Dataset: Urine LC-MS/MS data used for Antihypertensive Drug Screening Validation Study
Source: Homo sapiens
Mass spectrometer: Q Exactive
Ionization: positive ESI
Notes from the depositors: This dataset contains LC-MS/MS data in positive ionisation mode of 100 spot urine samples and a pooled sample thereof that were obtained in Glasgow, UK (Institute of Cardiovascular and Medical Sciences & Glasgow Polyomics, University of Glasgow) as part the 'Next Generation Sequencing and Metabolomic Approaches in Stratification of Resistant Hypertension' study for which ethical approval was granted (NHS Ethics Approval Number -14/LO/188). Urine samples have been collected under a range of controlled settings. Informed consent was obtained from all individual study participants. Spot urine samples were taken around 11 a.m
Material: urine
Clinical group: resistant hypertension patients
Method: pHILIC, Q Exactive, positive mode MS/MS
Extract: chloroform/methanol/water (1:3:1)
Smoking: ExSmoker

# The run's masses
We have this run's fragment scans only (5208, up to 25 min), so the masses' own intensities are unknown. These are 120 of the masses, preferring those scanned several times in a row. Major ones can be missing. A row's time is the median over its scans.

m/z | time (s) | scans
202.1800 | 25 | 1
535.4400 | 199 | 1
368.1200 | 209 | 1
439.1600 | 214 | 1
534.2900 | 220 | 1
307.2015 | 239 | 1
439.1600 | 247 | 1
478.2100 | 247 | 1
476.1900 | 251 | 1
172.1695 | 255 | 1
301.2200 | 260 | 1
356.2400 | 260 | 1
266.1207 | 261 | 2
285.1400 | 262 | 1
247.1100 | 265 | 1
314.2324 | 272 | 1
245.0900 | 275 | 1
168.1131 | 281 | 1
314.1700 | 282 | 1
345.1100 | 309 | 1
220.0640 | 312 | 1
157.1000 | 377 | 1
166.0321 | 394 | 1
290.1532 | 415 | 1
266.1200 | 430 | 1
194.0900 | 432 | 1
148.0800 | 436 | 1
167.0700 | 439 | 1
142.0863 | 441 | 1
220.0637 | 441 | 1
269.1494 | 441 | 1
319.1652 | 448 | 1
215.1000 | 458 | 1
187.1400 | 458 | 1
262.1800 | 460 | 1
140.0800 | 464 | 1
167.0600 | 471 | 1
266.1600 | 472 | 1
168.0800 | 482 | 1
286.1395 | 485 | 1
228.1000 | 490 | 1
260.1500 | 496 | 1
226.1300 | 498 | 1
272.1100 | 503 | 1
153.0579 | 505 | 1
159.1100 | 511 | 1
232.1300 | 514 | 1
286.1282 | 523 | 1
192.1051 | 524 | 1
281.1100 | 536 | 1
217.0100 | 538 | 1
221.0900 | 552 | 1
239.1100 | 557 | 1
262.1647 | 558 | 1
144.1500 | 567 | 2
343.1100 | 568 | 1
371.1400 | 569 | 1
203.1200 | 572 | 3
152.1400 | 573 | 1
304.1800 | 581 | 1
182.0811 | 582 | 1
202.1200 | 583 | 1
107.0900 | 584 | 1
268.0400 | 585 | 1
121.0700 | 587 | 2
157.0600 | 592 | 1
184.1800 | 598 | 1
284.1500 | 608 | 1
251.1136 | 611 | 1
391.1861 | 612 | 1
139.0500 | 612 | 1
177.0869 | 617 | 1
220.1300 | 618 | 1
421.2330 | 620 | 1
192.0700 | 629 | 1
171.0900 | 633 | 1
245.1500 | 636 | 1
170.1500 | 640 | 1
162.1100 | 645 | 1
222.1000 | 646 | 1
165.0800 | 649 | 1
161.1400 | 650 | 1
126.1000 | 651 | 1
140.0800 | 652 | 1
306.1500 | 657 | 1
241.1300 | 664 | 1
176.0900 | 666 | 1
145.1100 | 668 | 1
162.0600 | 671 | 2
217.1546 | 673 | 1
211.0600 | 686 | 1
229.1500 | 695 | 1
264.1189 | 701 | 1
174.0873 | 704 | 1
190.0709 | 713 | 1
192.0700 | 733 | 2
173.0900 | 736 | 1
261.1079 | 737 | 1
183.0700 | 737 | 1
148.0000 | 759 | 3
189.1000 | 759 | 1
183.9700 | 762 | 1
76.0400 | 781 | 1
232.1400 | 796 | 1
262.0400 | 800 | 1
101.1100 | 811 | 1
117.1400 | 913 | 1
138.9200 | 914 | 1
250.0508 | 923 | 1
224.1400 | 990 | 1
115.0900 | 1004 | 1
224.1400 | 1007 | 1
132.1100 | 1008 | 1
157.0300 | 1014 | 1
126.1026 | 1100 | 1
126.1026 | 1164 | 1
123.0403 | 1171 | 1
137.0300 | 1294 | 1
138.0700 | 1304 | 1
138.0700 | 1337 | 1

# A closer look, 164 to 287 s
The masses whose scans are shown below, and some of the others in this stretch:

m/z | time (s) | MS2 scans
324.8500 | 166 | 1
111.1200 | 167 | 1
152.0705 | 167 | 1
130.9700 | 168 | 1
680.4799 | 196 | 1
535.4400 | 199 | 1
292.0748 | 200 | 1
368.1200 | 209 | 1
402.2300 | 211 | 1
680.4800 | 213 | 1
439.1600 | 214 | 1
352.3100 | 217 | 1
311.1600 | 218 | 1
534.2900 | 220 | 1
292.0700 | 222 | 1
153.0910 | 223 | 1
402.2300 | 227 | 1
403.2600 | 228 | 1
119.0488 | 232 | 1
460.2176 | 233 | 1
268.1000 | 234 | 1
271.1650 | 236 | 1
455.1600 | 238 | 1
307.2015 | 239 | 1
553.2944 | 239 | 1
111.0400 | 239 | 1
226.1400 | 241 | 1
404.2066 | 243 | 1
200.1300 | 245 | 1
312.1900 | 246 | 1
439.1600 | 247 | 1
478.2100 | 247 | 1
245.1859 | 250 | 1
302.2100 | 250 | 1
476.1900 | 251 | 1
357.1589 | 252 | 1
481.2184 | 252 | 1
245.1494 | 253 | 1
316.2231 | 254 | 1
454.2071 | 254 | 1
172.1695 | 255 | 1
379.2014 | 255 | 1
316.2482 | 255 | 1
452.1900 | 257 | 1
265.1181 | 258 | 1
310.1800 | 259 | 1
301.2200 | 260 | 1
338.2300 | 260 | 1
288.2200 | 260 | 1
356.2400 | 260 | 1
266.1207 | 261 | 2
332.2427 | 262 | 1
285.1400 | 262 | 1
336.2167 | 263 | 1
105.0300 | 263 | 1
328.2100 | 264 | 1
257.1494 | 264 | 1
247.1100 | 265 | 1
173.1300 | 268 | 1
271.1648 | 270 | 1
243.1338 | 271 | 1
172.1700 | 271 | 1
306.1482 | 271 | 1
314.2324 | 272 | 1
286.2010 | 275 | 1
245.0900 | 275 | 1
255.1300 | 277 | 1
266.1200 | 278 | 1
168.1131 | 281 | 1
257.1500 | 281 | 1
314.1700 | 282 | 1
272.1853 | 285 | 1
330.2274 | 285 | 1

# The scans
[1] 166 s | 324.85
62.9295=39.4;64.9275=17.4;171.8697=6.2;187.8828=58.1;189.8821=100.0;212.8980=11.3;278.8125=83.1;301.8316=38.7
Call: Likely inorganic or metal-containing ion.

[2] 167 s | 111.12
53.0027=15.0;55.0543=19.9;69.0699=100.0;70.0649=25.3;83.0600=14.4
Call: Unassigned.

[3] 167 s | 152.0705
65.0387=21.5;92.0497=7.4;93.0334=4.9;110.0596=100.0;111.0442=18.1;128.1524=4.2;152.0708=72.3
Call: C8H9NO2, seen as [M+H]+. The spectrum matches Acetaminophen, CC(=O)Nc1ccc(O)cc1 (MSI level 2). The isomer 2-Acetamidophenol (CC(=O)Nc1ccccc1O) fits about as well.
Annotated peaks:
65.0387: C5H5+ (C3H5NO2 lost)
92.0497: C6H6N+ (C2H4O2 lost)
93.0334: C6H5O+ (C2H5NO lost)
110.0596: C6H8NO+ (C2H2O lost)
111.0442: C6H7O2+ (C2H3N lost)
152.0708: precursor

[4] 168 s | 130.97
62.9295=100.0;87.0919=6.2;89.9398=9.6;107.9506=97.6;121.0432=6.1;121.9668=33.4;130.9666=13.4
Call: Likely inorganic or metal-containing ion.

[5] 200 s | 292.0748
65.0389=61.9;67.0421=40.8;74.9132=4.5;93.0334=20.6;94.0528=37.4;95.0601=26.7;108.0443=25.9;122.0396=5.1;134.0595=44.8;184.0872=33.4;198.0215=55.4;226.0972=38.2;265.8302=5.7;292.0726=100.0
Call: By mass alone: 108.0443 C6H6NO+, 95.0601 C5H7N2+, 93.0334 C6H5O+, 65.0389 C5H5+.

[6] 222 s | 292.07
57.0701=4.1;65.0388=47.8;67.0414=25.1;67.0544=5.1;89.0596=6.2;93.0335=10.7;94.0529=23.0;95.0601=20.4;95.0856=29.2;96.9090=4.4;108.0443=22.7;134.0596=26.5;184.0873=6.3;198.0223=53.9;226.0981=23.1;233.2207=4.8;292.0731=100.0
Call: By mass alone: 134.0596 C8H8NO+, 108.0443 C6H6NO+, 95.0601 C5H7N2+, 93.0335 C6H5O+, 89.0596 C4H9O2+, 67.0544 C5H7+, 65.0388 C5H5+, 57.0701 C4H9+.

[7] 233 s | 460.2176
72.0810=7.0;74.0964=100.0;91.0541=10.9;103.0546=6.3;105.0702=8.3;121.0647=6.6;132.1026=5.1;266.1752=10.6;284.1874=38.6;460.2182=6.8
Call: By mass alone: 121.0647 C8H9O+, 105.0702 C8H9+, 103.0546 C8H7+, 91.0541 C7H7+, 74.0964 C4H12N+, 72.0810 C4H10N+.

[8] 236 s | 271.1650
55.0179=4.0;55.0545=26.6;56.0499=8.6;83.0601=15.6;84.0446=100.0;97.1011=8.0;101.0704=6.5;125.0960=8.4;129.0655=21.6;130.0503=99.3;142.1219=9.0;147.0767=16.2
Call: [M+H]+ of FA 8:1 amide of glutamine, C13H22N2O4; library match, given at the level the spectrum supports.
Annotated peaks:
55.0179: C3H3O+
55.0545: C4H7+
56.0499: C3H6N+
83.0601: C4H7N2+
84.0446: C4H6NO+
97.1011: C7H13+
101.0704: C4H9N2O+
125.0960: C8H13O+
129.0655: C5H9N2O2+
130.0503: C5H8NO3+
142.1219: C8H16NO+
147.0767: C5H11N2O3+

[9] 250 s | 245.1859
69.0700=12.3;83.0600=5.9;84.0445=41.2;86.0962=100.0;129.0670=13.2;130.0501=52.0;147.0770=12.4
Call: By mass alone: 130.0501 C5H8NO3+, 86.0962 C5H12N+, 84.0445 C4H6NO+, 83.0600 C4H7N2+, 69.0700 C5H9+.

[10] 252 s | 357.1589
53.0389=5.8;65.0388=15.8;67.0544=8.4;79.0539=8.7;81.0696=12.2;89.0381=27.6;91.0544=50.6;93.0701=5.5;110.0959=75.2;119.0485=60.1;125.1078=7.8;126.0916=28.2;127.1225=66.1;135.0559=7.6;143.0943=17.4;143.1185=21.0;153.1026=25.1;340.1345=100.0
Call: By mass alone: 153.1026 C8H13N2O+, 127.1225 C7H15N2+, 126.0916 C7H12NO+, 125.1078 C7H13N2+, 93.0701 C7H9+, 91.0544 C7H7+, 81.0696 C6H9+, 79.0539 C6H7+, 67.0544 C5H7+, 65.0388 C5H5+, 53.0389 C4H5+.

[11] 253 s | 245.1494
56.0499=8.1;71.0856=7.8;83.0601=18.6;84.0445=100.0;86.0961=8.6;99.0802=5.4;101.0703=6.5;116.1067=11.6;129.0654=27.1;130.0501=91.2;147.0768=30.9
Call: C11H20N2O4, [M+H]+, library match (level 2). SMILES CCCCCC(=O)NC(CCC(N)=O)C(=O)O A positional isomer or stereoisomer could give the same spectrum.
Annotated peaks:
71.0856: C5H11+
83.0601: C4H7N2+
84.0445: C4H6NO+
99.0802: C6H11O+
101.0703: C4H9N2O+
116.1067: C6H14NO+
129.0654: C5H9N2O2+
130.0501: C5H8NO3+
147.0768: C5H11N2O3+ (C6H10O lost)

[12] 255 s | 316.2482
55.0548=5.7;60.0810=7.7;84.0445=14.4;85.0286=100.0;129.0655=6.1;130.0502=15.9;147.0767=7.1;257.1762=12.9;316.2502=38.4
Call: CAR 10:0, C17H33NO4, [M+H]+; acylcarnitine by its class-specific fragments. The spectrum gives chain length, not branching or attachment site.
Annotated peaks:
55.0548: C4H7+
60.0810: C3H10N+
84.0445: C4H6NO+
85.0286: C4H5O2+
130.0502: C5H8NO3+
316.2502: precursor

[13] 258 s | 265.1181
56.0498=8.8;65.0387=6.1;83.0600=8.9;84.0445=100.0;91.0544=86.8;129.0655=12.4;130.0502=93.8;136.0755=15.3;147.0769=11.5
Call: Neutral formula C13H16N2O4 ([M+H]+); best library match Phenylacetylglutamine, SMILES NC(=O)CCC(NC(=O)Cc1ccccc1)C(=O)O.
Annotated peaks:
56.0498: C3H6N+
83.0600: C4H7N2+
84.0445: C4H6NO+
91.0544: C7H7+ benzyl/tropylium
129.0655: C5H9N2O2+
130.0502: C5H8NO3+
136.0755: C8H10NO+
147.0769: C5H11N2O3+

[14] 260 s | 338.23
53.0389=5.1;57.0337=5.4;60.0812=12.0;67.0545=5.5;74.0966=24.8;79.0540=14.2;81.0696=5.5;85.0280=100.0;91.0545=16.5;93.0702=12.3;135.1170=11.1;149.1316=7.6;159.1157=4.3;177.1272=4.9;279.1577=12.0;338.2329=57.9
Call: Elutes with scan 12, and the two masses fit one molecule, C17H33NO4, as [M+H]+ there and [M+Na]+ here. From this scan alone: By mass alone: 135.1170 C10H15+, 93.0702 C7H9+, 91.0545 C7H7+, 85.0280 C4H5O2+, 81.0696 C6H9+, 79.0540 C6H7+, 74.0966 C4H12N+, 67.0545 C5H7+, 60.0812 C3H10N+, 57.0337 C3H5O+, 53.0389 C4H5+.

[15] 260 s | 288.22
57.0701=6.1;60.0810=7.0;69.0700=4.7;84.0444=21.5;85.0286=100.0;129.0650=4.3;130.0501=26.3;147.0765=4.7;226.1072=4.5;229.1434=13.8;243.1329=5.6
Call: By mass alone: 85.0286 C4H5O2+, 84.0444 C4H6NO+, 60.0810 C3H10N+, 57.0701 C4H9+.

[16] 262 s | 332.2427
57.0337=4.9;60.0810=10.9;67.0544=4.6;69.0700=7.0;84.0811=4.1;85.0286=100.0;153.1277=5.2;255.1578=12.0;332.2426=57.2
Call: [M+H]+ of CAR 10:0;O, C17H33NO5 (rule-based lipid annotation). The places of the oxygens and of any double bond are not determined.
Annotated peaks:
57.0337: C3H5O+
60.0810: C3H10N+
67.0544: C5H7+
69.0700: C5H9+
84.0811: C5H10N+
85.0286: C4H5O2+
153.1277: C10H17O+
332.2426: precursor

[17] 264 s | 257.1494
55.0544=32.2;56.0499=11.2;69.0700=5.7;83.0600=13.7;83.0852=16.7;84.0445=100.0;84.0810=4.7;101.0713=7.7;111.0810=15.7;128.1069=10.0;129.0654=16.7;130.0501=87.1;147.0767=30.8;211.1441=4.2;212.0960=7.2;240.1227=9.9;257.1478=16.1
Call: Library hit: C(N)(=O)CCC(NC(=O)C=CCCCC)C(=O)O; C12H20N2O4; [M+H]+.
Annotated peaks:
55.0544: C4H7+
69.0700: C5H9+
83.0600: C4H7N2+
83.0852: C6H11+
84.0445: C4H6NO+
101.0713: C4H9N2O+
111.0810: C7H11O+
128.1069: C7H14NO+
129.0654: C5H9N2O2+
130.0501: C5H8NO3+
147.0767: C5H11N2O3+
211.1441: C11H19N2O2+ (CH2O2 lost)
240.1227: C12H18NO4+ (NH3 lost)
257.1478: precursor

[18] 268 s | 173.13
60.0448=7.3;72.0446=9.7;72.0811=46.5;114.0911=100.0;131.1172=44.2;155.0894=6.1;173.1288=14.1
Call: By mass alone: 114.0911 C6H12NO+, 72.0811 C4H10N+, 72.0446 C3H6NO+, 60.0448 C2H6NO+.

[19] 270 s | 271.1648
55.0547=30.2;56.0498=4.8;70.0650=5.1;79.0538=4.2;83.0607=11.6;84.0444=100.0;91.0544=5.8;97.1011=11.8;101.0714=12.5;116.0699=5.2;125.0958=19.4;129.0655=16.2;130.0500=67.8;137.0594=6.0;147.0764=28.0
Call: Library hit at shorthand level: FA 8:1 amide of glutamine | C13H22N2O4 | [M+H]+.
Annotated peaks:
55.0547: C4H7+
56.0498: C3H6N+
79.0538: C6H7+
83.0607: C4H7N2+
84.0444: C4H6NO+
97.1011: C7H13+
101.0714: C4H9N2O+
125.0958: C8H13O+
129.0655: C5H9N2O2+
130.0500: C5H8NO3+
147.0764: C5H11N2O3+

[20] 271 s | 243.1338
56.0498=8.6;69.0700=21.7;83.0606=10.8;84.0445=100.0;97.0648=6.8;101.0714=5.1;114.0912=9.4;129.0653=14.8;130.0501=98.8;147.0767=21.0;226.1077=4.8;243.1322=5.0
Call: C11H18N2O4, [M+H]+, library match (level 2). SMILES C(C=CC(=O)NC(CCC(N)=O)C(=O)O)CC.
Annotated peaks:
69.0700: C5H9+
83.0606: C4H7N2+
84.0445: C4H6NO+
97.0648: C6H9O+
101.0714: C4H9N2O+
114.0912: C6H12NO+
129.0653: C5H9N2O2+
130.0501: C5H8NO3+
147.0767: C5H11N2O3+ (C6H8O lost)
226.1077: C11H16NO4+ (NH3 lost)
243.1322: precursor

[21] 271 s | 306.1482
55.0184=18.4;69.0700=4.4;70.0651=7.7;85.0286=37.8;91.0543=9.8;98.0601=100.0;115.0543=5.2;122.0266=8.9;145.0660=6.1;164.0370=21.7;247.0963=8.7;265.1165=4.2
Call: By mass alone: 115.0543 C9H7+, 98.0601 C5H8NO+, 91.0543 C7H7+, 85.0286 C4H5O2+, 70.0651 C4H8N+.

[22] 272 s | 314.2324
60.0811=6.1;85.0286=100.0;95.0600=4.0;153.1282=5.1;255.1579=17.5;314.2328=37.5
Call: CAR 10:1, C17H31NO4, [M+H]+; acylcarnitine by its class-specific fragments. The chain is known only by its carbons and double bonds.
Annotated peaks:
60.0811: C3H10N+
85.0286: C4H5O2+
153.1282: C10H17O+
314.2328: precursor

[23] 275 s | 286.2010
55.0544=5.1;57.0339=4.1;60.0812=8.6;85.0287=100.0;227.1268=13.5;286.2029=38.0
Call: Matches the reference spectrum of CAR 8:1: C15H27NO4, ion [M+H]+. The chain is known only by its carbons and double bonds.
Annotated peaks:
55.0544: C4H7+
60.0812: C3H10N+
85.0287: C4H5O2+
227.1268: C12H19O4+ (C3H9N lost)
286.2029: precursor

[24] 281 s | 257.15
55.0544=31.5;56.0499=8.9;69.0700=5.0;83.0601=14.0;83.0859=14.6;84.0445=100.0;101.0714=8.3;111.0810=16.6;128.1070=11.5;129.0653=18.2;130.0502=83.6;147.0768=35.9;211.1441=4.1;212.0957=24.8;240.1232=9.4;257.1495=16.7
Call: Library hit: CCCCC=CC(=O)NC(CCC(N)=O)C(=O)O; C12H20N2O4; [M+H]+. Stereochemistry is not determined.
Annotated peaks:
55.0544: C4H7+
69.0700: C5H9+
83.0601: C4H7N2+
83.0859: C6H11+
84.0445: C4H6NO+
101.0714: C4H9N2O+
111.0810: C7H11O+
128.1070: C7H14NO+
129.0653: C5H9N2O2+
130.0502: C5H8NO3+
147.0768: C5H11N2O3+
211.1441: C11H19N2O2+ (CH2O2 lost)
240.1232: C12H18NO4+ (NH3 lost)
257.1495: precursor

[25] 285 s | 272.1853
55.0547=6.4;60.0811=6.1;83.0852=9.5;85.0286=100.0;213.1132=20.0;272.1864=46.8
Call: [M+H]+ of CAR 7:1, C14H25NO4 (rule-based lipid annotation). Double-bond position and branching are not determined.
Annotated peaks:
55.0547: C4H7+
60.0811: C3H10N+
83.0852: C6H11+
85.0286: C4H5O2+
272.1864: precursor

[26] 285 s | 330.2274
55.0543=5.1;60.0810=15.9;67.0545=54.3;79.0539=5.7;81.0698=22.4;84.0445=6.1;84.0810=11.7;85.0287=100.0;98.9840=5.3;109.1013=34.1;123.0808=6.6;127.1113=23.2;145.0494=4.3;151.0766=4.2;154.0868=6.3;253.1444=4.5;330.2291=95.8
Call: Level 3: CAR 10:1;O | C17H31NO5 | [M+H]+. The places of the oxygens and of any double bond are not determined.
Annotated peaks:
55.0543: C4H7+
60.0810: C3H10N+
67.0545: C5H7+
79.0539: C6H7+
81.0698: C6H9+
84.0445: C4H6NO+
84.0810: C5H10N+
85.0287: C4H5O2+
109.1013: C8H13+
123.0808: C8H11O+
127.1113: C8H15O+
145.0494: C6H9O4+
154.0868: C8H12NO2+
253.1444: C14H21O4+
330.2291: precursor

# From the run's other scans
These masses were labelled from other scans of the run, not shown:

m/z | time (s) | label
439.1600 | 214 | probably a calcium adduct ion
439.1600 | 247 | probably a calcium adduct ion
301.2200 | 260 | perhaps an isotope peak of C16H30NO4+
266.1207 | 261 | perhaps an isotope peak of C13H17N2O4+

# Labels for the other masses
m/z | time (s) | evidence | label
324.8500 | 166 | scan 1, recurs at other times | probably an inorganic or metal-containing ion (perhaps background, or a peak's tail)
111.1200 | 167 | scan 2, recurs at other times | unlabelled (perhaps background, or a peak's tail)
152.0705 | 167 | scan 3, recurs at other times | putatively Acetaminophen or an isomer, C8H9NO2 [M+H]+ (perhaps background, or a peak's tail)
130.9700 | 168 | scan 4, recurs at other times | probably an inorganic or metal-containing ion (perhaps background, or a peak's tail)
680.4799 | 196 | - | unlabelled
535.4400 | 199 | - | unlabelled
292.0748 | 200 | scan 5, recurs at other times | unlabelled (perhaps background, or a peak's tail)
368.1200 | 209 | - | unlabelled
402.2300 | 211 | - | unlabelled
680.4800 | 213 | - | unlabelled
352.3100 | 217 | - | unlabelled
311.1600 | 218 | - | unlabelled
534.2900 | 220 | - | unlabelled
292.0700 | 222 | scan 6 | unlabelled
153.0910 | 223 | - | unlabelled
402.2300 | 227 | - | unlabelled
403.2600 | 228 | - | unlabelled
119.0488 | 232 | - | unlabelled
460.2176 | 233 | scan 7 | unlabelled
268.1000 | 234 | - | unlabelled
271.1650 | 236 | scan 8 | putatively FA 8:1 amide of glutamine, C13H22N2O4 [M+H]+
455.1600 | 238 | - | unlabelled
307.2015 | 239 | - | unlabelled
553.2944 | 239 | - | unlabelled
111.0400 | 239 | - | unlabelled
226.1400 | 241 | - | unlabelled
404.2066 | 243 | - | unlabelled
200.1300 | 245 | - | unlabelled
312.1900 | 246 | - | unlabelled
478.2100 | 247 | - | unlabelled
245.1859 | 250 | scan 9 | unlabelled
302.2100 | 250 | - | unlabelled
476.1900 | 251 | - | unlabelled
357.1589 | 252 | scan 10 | unlabelled
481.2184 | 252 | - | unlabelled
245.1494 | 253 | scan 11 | putatively CCCCCC(=O)NC(CCC(N)=O)C(=O)O, C11H20N2O4 [M+H]+
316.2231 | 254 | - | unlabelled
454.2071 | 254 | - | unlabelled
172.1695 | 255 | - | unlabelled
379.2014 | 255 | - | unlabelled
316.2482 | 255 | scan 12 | CAR 10:0, C17H33NO4 [M+H]+
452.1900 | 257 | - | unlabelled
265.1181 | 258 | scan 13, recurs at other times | putatively Phenylacetylglutamine, C13H16N2O4 [M+H]+ (perhaps background, or a peak's tail)
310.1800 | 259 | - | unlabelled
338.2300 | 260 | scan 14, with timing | probably [M+Na]+ of the molecule that gives 316.2482 (CAR 10:0)
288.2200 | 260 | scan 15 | unlabelled
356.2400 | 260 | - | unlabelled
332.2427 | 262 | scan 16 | CAR 10:0;O, C17H33NO5 [M+H]+
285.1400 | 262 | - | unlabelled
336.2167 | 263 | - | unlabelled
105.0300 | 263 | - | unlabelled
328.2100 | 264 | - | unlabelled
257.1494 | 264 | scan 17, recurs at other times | putatively CCCCC=CC(=O)NC(CCC(N)=O)C(=O)O, C12H20N2O4 [M+H]+ (perhaps background, or a peak's tail)
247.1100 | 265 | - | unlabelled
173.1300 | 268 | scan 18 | unlabelled
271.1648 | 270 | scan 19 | putatively FA 8:1 amide of glutamine, C13H22N2O4 [M+H]+
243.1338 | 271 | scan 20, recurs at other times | putatively CCCC=CC(=O)NC(CCC(N)=O)C(=O)O, C11H18N2O4 [M+H]+ (perhaps background, or a peak's tail)
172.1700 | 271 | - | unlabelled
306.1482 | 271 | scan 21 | unlabelled
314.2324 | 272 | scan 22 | CAR 10:1, C17H31NO4 [M+H]+
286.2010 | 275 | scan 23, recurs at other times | putatively CAR 8:1, C15H27NO4 [M+H]+ (perhaps background, or a peak's tail)
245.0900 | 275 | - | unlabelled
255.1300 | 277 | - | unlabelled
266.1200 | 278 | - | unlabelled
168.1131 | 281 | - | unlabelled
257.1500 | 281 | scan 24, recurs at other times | putatively CCCCC=CC(=O)NC(CCC(N)=O)C(=O)O, C12H20N2O4 [M+H]+ (perhaps background, or a peak's tail)
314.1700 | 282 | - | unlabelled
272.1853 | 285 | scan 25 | CAR 7:1, C14H25NO4 [M+H]+
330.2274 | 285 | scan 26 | CAR 10:1;O, C17H31NO5 [M+H]+

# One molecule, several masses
- At 255 s, 2 masses probably come from one molecule, CAR 10:0 (C17H33NO4): 316.2482 [M+H]+ and 338.2300 [M+Na]+.